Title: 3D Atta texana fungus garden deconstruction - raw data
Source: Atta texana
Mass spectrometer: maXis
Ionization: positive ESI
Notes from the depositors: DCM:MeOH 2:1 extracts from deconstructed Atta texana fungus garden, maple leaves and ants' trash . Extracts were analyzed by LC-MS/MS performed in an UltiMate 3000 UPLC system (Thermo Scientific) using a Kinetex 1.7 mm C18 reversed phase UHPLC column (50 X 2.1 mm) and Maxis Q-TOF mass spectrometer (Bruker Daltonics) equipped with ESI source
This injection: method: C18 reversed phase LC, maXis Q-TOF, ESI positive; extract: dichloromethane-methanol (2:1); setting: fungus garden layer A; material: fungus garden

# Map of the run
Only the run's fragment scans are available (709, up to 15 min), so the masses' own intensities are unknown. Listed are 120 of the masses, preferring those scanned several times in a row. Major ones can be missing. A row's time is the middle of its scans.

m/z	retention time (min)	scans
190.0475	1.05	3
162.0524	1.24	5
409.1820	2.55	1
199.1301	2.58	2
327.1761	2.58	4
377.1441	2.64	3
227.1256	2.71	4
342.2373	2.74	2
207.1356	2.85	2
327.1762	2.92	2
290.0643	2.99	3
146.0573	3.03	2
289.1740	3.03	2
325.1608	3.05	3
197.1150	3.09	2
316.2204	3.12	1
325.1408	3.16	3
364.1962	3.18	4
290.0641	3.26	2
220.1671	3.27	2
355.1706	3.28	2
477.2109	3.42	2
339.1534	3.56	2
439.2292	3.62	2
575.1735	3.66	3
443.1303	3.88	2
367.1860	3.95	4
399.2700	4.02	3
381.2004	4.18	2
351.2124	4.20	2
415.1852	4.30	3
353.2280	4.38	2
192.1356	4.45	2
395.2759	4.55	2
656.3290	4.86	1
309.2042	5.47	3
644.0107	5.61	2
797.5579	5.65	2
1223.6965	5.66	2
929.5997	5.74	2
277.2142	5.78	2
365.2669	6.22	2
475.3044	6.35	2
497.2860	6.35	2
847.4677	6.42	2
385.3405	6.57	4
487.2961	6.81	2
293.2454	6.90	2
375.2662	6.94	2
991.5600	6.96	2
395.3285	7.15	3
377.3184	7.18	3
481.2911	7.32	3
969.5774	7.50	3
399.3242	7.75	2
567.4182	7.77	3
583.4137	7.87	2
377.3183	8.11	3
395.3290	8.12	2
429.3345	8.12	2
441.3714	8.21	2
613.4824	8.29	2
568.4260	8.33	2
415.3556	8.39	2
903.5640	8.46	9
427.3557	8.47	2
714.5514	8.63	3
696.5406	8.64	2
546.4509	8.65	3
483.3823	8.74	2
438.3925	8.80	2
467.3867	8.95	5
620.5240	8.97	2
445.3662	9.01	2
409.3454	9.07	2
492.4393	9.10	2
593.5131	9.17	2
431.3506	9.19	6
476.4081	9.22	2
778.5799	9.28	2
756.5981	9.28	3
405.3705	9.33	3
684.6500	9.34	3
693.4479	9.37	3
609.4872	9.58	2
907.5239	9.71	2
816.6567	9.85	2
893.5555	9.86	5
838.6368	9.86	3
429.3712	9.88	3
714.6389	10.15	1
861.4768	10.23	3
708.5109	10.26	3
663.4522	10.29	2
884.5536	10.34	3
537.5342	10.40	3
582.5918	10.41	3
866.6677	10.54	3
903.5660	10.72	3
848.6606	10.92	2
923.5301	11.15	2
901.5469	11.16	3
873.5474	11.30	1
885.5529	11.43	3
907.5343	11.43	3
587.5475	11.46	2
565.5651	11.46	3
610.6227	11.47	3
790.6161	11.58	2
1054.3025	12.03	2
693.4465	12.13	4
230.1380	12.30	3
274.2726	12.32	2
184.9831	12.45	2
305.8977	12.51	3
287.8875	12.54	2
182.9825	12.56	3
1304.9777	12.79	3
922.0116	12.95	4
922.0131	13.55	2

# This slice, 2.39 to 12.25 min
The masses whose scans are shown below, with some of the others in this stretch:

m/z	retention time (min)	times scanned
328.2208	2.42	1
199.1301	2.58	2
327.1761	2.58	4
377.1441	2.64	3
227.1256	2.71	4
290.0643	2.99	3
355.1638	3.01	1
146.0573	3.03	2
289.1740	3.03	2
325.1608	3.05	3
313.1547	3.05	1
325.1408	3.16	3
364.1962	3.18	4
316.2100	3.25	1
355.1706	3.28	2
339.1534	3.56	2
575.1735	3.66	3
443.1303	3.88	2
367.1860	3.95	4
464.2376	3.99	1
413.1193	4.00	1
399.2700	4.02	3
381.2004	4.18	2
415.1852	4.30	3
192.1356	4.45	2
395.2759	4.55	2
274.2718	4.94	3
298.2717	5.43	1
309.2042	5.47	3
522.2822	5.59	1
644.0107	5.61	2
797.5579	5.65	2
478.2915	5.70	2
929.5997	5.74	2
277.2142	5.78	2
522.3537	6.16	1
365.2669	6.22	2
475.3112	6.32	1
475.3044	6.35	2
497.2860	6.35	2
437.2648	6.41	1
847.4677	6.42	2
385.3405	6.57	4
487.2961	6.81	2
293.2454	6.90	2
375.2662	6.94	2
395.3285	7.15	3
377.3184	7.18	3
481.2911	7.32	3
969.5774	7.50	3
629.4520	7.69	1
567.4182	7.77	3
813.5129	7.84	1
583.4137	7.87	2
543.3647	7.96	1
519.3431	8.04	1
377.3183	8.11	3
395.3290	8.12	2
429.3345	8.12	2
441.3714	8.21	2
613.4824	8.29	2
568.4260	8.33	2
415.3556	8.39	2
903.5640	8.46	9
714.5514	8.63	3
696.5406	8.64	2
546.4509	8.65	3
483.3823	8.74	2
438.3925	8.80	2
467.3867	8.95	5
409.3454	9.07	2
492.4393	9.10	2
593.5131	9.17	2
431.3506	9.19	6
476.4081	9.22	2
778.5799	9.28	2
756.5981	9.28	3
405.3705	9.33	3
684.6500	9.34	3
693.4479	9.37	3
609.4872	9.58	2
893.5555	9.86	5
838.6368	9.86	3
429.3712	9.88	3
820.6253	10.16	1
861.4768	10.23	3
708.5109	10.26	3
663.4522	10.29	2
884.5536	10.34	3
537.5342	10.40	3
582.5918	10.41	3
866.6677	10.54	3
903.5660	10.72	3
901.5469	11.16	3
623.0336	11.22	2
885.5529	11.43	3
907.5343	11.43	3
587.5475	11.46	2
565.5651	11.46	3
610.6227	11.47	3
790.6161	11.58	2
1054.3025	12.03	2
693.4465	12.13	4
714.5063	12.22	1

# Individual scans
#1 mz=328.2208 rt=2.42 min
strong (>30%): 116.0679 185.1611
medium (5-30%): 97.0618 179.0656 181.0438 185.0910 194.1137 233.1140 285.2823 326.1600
Composition C16H30N3O4+; not identified further. A better scan would help confirm this.

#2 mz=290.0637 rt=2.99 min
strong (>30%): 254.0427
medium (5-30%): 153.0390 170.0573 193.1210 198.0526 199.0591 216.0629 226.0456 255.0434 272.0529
Candidate ion formulas, none certain: C9H17KNO7+ 0.38; C12H13NNaO6+ 0.38. Mass differences fit H2O to 272.0529, 2 H2O to 254.0427, C2H2O3 to 216.0629.

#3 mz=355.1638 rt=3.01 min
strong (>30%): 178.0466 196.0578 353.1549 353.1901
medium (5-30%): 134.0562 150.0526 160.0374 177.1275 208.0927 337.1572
Unknown.

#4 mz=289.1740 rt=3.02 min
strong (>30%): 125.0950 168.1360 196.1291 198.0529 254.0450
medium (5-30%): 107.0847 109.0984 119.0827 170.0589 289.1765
Low-mass fragments fit 107.0847 C8H11+.

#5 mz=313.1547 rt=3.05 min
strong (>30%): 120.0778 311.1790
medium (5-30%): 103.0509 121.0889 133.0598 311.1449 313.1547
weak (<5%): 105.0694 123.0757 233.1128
Ion C18H21N2O3+, likely [M+H]+ of C18H20N2O3; structure open. Confidence 0.96.
Peaks:
- m/z 103.0509 C3H7N2O2+
- m/z 105.0694 C8H9+
- m/z 123.0757 C3H11N2O3+
- m/z 133.0598 C4H9N2O3+
- m/z 313.1547 C18H21N2O3+ precursor
Chance of each structure for C18H20N2O3 [M+H]+:
- Phe-Phe, NC(Cc1ccccc1)C(=O)NC(Cc1ccccc1)C(=O)O 0.35
- other 0.65

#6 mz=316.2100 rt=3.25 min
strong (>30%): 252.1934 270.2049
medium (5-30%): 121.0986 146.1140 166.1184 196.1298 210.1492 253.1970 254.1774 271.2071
Mass differences fit CH2O2 to 270.2049, CH2O2 + H2O to 252.1934.

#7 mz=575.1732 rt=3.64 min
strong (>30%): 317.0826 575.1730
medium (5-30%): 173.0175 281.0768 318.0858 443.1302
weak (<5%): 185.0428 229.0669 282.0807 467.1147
Ion C26H32NaO13+, likely [M+Na]+ of C26H32O13; structure open. Confidence 0.94.
Peaks:
- m/z 185.0428 C6H10NaO5+
- m/z 229.0669 C8H14NaO6+
- m/z 281.0768 C15H14NaO4+
- m/z 317.0826 C11H18NaO9+
- m/z 443.1302 C21H24NaO9+
- m/z 467.1147 C19H24NaO12+
- m/z 575.1730 C26H32NaO13+ precursor

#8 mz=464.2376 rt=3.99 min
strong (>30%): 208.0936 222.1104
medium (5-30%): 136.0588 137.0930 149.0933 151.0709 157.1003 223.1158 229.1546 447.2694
Low-mass fragments fit 157.1003 C12H13+.

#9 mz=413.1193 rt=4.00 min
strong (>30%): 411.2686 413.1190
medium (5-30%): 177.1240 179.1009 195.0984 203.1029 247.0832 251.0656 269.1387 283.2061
Mass differences fit C6H10O5 to 251.0656.

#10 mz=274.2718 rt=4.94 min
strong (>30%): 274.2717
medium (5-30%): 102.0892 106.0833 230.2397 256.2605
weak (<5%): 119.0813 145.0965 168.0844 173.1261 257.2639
Mass differences fit H2O to 256.2605.

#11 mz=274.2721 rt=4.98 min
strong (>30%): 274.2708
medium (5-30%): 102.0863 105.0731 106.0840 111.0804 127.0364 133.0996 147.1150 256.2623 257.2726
Mass differences fit H2O to 256.2623.

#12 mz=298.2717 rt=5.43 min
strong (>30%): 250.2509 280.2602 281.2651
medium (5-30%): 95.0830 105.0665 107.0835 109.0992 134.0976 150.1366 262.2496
Mass differences fit H2O to 280.2602.

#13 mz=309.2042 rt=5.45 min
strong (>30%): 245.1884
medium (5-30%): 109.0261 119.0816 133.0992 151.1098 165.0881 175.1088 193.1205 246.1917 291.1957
Tentative composition C18H29O4+. A better scan would help confirm this.

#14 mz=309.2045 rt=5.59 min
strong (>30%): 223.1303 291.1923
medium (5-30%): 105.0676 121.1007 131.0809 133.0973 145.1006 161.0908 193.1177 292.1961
Tentative composition C18H29O4+. A better scan would help confirm this. Some main peaks are unassigned, so the spectrum may be mixed.

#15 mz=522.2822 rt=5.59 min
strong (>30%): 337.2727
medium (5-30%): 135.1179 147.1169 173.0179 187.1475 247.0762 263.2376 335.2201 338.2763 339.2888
Composition C24H45NO9P+; not identified further. Confidence 0.93. Likely class: Glycerophospholipids.
Peaks:
- m/z 147.1169 C11H15+
- m/z 187.1475 C14H19+
- m/z 247.0762 C17H11O2+
- m/z 263.2376 C18H31O+
- m/z 335.2201 C20H31O4+
- m/z 337.2727 C21H37O3+
- m/z 339.2888 C21H39O3+

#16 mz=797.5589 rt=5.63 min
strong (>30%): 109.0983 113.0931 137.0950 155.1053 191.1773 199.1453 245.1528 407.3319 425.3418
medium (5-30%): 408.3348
No confident match or formula.

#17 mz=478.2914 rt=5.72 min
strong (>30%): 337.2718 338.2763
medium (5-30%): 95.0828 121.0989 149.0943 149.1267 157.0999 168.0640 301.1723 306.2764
LPE 18:2, C23H44NO7P, [M+H]+; lysophosphatidylethanolamine by its class-specific fragments.
Peaks:
- m/z 337.2718 C21H37O3+

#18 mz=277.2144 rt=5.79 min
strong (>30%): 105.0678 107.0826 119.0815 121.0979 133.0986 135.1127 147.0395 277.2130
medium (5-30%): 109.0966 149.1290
Tentative composition C18H29O2+. A better scan would help confirm this. Some main peaks are unassigned, so the spectrum may be mixed.

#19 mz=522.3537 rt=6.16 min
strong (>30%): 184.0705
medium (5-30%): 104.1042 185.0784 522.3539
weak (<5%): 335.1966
Composition C26H53NO7P+; not identified further. A better scan would help confirm this.

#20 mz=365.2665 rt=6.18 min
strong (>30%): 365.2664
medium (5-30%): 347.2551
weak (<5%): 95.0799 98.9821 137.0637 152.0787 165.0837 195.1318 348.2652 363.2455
Tentative composition C22H37O4+. A better scan would help confirm this.

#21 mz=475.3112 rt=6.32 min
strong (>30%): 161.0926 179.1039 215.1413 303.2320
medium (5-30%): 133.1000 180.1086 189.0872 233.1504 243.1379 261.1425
No confident match or formula.

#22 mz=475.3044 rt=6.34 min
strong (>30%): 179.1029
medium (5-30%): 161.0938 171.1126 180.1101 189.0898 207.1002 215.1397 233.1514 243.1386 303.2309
Composition C28H43O6+; not identified further. A better scan would help confirm this. Some main peaks are unassigned, so the spectrum may be mixed.

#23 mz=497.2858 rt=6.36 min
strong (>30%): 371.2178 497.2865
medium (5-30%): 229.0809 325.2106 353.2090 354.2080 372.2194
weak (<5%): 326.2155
Tentative composition C28H42NaO6+. A better scan would help confirm this. Confidence 0.84.
Peaks:
- m/z 371.2178 C21H32NaO4+
Chance of each structure for C28H42O6 [M+Na]+:
- Ambruticin, CCC1OC(C(C)=CC(C)C=CC2C(C)C2C=CC2OC(CC(=O)O)CC(O)C2O)CC=C1C 0.24
- other 0.76

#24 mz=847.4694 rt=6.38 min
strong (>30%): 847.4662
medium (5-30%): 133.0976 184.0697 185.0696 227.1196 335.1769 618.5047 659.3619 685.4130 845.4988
Not annotated.

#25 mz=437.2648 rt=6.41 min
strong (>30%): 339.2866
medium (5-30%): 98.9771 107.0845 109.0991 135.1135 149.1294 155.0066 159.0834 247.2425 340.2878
Tentative composition C21H42O7P+.

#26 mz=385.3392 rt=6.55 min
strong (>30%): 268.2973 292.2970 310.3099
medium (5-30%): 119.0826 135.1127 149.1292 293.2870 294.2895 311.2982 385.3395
Low-mass fragments fit 135.1127 C5H15N2O2+.

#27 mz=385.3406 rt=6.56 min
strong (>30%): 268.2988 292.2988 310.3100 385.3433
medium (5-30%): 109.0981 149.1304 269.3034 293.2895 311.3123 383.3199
Tentative composition C22H45N2O3+. A better scan would help confirm this. Confidence 0.79.
Peaks:
- m/z 268.2988 C18H38N+
- m/z 292.2988 C20H38N+
- m/z 310.3100 C20H40NO+
- m/z 385.3433 C22H45N2O3+ precursor

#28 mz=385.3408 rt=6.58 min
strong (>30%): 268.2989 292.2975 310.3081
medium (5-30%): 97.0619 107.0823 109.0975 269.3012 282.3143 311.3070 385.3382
Tentative composition C22H45N2O3+. A better scan would help confirm this.

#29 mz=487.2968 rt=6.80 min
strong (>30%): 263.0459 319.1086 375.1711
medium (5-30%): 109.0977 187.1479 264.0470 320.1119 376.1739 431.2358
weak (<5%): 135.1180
[M+H]+ of C29H43O4P; best candidate, uncertain: CC(C)(C)c1cc2c(c(C(C)(C)C)c1)OP(=O)(O)Oc1c(cc(C(C)(C)C)cc1C(C)(C)C)C2. Confidence 0.50.
Peaks:
- m/z 187.1479 C14H19+
- m/z 263.0459 C13H12O4P+
- m/z 319.1086 C17H20O4P+
- m/z 375.1711 C21H28O4P+
- m/z 431.2358 C25H36O4P+
Chance of each structure for C29H43O4P [M+H]+:
- CC(C)(C)c1cc2c(c(C(C)(C)C)c1)OP(=O)(O)Oc1c(cc(C(C)(C)C)cc1C(C)(C)C)C2 0.50
- CC(C)(C)c1ccc2c(C(C)(C)C)c1Cc1c(C(C)(C)C)ccc(c1C(C)(C)C)OP(=O)(O)O2 0.04
- COP1(=O)Oc2c(cc(C(C)(C)C)cc2C(C)(C)C)-c2cc(C(C)(C)C)cc(C(C)(C)C)c2O1 0.04
- CC(C)(C)c1cc2c(c(C(C)(C)C)c1)Cc1c(cc(C(C)(C)C)cc1C(C)(C)C)OP(=O)(O)O2 0.04
- other 0.38

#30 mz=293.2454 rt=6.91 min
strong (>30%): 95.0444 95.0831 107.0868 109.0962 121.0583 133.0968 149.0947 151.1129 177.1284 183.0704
Composition C19H33O2+; not identified further. A better scan would help confirm this.

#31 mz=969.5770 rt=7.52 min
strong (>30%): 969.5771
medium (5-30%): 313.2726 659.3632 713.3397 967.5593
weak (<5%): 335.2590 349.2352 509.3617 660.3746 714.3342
No annotation.

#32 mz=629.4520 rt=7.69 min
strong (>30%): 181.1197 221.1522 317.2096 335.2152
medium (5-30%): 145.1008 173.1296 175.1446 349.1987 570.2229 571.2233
Tentative composition C37H61N2O6+.

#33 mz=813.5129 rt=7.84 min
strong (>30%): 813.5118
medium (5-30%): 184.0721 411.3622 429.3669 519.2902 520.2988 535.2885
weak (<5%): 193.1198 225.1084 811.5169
Not annotated.

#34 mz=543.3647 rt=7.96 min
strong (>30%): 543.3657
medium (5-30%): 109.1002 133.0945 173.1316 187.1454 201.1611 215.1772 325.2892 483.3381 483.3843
Tentative composition C31H52NaO6+. This ion alone may not settle the call.

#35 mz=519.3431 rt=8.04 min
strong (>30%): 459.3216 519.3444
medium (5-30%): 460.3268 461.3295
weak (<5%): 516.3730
Composition C32H48NaO4+; not identified further. This ion alone may not settle the call. Confidence 0.96.
Peaks:
- m/z 459.3216 C30H44NaO2+
- m/z 519.3444 C32H48NaO4+ precursor

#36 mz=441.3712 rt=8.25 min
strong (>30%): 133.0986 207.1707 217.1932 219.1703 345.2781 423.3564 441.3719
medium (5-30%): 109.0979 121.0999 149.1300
Composition C30H49O2+; not identified further. Some main peaks are unassigned, so the spectrum may be mixed.

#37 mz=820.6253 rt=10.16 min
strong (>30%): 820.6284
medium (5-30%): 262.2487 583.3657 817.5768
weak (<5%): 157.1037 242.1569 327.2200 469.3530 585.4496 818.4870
Composition C46H87NNaO9+; not identified further. This ion alone may not settle the call.

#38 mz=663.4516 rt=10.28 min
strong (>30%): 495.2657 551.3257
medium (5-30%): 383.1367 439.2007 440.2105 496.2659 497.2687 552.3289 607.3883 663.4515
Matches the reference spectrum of Tris(2,4-di-tert-butylphenyl)phosphate. Formula C42H63O4P, ion [M+H]+, structure CC(C)(C)c1ccc(OP(=O)(Oc2ccc(C(C)(C)C)cc2C(C)(C)C)Oc2ccc(C(C)(C)C)cc2C(C)(C)C)c(C(C)(C)C)c1. Compound class: Organic acids and derivatives > Organic phosphoric acids and derivatives.
Peaks:
- m/z 439.2007 C26H32O4P+
- m/z 495.2657 C30H40O4P+
- m/z 551.3257 C34H48O4P+
- m/z 607.3883 C38H56O4P+
- m/z 663.4515 C42H64O4P+ precursor

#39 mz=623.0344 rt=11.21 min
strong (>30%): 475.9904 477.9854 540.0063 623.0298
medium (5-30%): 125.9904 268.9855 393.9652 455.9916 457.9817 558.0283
Unassigned.

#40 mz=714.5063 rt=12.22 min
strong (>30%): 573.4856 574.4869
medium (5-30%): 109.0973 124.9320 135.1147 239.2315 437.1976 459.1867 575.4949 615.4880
Fragments are those of a phosphatidylethanolamine. Mass fits PE 34:3, C39H72NO8P, as [M+H]+.
Peaks:
- m/z 573.4856 C37H65O4+
- m/z 615.4880 C38H65NO5+•

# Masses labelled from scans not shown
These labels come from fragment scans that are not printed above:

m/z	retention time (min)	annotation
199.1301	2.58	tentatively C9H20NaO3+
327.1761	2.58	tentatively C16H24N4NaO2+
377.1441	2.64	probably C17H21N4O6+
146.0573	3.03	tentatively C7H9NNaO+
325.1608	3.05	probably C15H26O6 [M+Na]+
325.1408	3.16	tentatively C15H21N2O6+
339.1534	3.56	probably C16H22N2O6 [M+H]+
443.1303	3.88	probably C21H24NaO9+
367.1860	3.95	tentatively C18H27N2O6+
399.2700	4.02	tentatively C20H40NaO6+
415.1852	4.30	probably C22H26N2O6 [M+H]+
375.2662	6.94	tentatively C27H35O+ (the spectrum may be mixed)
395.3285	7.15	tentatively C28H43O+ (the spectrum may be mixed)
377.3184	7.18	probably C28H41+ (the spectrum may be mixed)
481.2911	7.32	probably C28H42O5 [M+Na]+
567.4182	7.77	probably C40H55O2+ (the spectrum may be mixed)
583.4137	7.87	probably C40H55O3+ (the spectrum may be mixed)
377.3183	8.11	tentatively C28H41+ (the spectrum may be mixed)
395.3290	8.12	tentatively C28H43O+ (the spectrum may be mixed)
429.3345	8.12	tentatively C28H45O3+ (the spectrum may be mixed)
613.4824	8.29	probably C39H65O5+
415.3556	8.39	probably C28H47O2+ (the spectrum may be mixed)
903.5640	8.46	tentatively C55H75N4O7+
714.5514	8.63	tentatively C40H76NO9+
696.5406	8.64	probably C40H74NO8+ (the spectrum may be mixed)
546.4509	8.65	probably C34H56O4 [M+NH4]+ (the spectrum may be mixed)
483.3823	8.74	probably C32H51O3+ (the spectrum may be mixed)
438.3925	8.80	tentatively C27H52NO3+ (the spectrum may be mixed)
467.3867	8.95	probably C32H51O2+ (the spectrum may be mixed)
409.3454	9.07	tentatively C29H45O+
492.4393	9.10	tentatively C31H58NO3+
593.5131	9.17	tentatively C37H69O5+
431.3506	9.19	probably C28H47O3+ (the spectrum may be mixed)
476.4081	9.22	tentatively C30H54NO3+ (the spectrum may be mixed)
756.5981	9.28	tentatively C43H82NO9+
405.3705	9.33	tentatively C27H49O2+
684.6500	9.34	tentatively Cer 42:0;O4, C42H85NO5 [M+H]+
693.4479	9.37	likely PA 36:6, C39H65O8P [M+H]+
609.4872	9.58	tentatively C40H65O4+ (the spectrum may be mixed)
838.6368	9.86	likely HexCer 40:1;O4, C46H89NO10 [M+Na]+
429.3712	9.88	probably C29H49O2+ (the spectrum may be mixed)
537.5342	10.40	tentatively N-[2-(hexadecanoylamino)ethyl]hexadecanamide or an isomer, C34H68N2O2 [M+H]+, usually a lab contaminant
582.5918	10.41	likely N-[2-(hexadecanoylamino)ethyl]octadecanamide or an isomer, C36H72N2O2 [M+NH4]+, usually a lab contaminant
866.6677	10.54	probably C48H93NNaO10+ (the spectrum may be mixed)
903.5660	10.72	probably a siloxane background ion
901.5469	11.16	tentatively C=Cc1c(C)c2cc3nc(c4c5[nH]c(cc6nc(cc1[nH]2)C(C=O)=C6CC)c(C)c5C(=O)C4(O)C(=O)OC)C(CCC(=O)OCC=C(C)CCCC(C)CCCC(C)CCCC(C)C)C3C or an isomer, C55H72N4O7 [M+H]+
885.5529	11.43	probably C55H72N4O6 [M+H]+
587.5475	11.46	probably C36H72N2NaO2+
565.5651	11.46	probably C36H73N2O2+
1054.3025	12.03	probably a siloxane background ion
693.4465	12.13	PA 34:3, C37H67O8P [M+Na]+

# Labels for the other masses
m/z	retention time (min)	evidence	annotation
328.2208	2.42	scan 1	probably C16H30N3O4+
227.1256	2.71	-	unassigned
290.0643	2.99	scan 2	unassigned
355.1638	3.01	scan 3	unassigned
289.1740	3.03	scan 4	unassigned
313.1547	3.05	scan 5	probably C18H20N2O3 [M+H]+
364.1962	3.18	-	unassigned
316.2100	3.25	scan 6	unassigned
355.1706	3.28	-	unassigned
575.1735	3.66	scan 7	probably C26H32O13 [M+Na]+
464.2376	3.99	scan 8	unassigned
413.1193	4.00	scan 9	unassigned
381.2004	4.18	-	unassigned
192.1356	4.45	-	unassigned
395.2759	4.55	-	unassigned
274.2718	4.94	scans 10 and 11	unassigned
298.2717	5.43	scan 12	unassigned
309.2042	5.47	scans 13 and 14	tentatively C18H29O4+
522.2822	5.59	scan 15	C24H45NO9P+
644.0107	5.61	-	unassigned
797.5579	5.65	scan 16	unassigned
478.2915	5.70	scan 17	LPE 18:2, C23H44NO7P [M+H]+
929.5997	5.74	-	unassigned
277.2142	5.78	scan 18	tentatively C18H29O2+ (the spectrum may be mixed)
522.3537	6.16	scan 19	probably C26H53NO7P+
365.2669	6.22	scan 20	tentatively C22H37O4+
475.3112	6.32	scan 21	unassigned
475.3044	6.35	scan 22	probably C28H43O6+ (the spectrum may be mixed)
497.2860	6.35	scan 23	tentatively C28H42NaO6+
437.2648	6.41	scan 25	tentatively C21H42O7P+
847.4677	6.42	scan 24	unassigned
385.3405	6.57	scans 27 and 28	tentatively C22H45N2O3+
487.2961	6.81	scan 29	tentatively CC(C)(C)c1cc2c(c(C(C)(C)C)c1)OP(=O)(O)Oc1c(cc(C(C)(C)C)cc1C(C)(C)C)C2, C29H43O4P [M+H]+, usually a lab contaminant
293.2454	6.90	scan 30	probably C19H33O2+
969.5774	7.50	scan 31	unassigned
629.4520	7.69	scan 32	tentatively C37H61N2O6+
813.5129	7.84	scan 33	unassigned
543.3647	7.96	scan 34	tentatively C31H52NaO6+
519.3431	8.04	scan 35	probably C32H48NaO4+
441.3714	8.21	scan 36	probably C30H49O2+ (the spectrum may be mixed)
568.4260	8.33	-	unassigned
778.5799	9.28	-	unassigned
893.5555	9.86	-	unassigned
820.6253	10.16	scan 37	probably C46H87NNaO9+
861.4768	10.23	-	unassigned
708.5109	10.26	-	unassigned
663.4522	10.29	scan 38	putatively Tris(2,4-di-tert-butylphenyl)phosphate, C42H63O4P [M+H]+, usually a lab contaminant
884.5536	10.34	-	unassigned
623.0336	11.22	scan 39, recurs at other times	unassigned (perhaps background, or a peak's tail)
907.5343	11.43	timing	probably [M+Na]+ of the molecule that gives 885.5529 (C55H72N4O6)
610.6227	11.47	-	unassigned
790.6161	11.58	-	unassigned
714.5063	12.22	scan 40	PE 34:3, C39H72NO8P [M+H]+

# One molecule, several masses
- At 11.43 min, 2 masses probably come from one molecule, C55H72N4O6: 885.5529 [M+H]+ and 907.5343 [M+Na]+.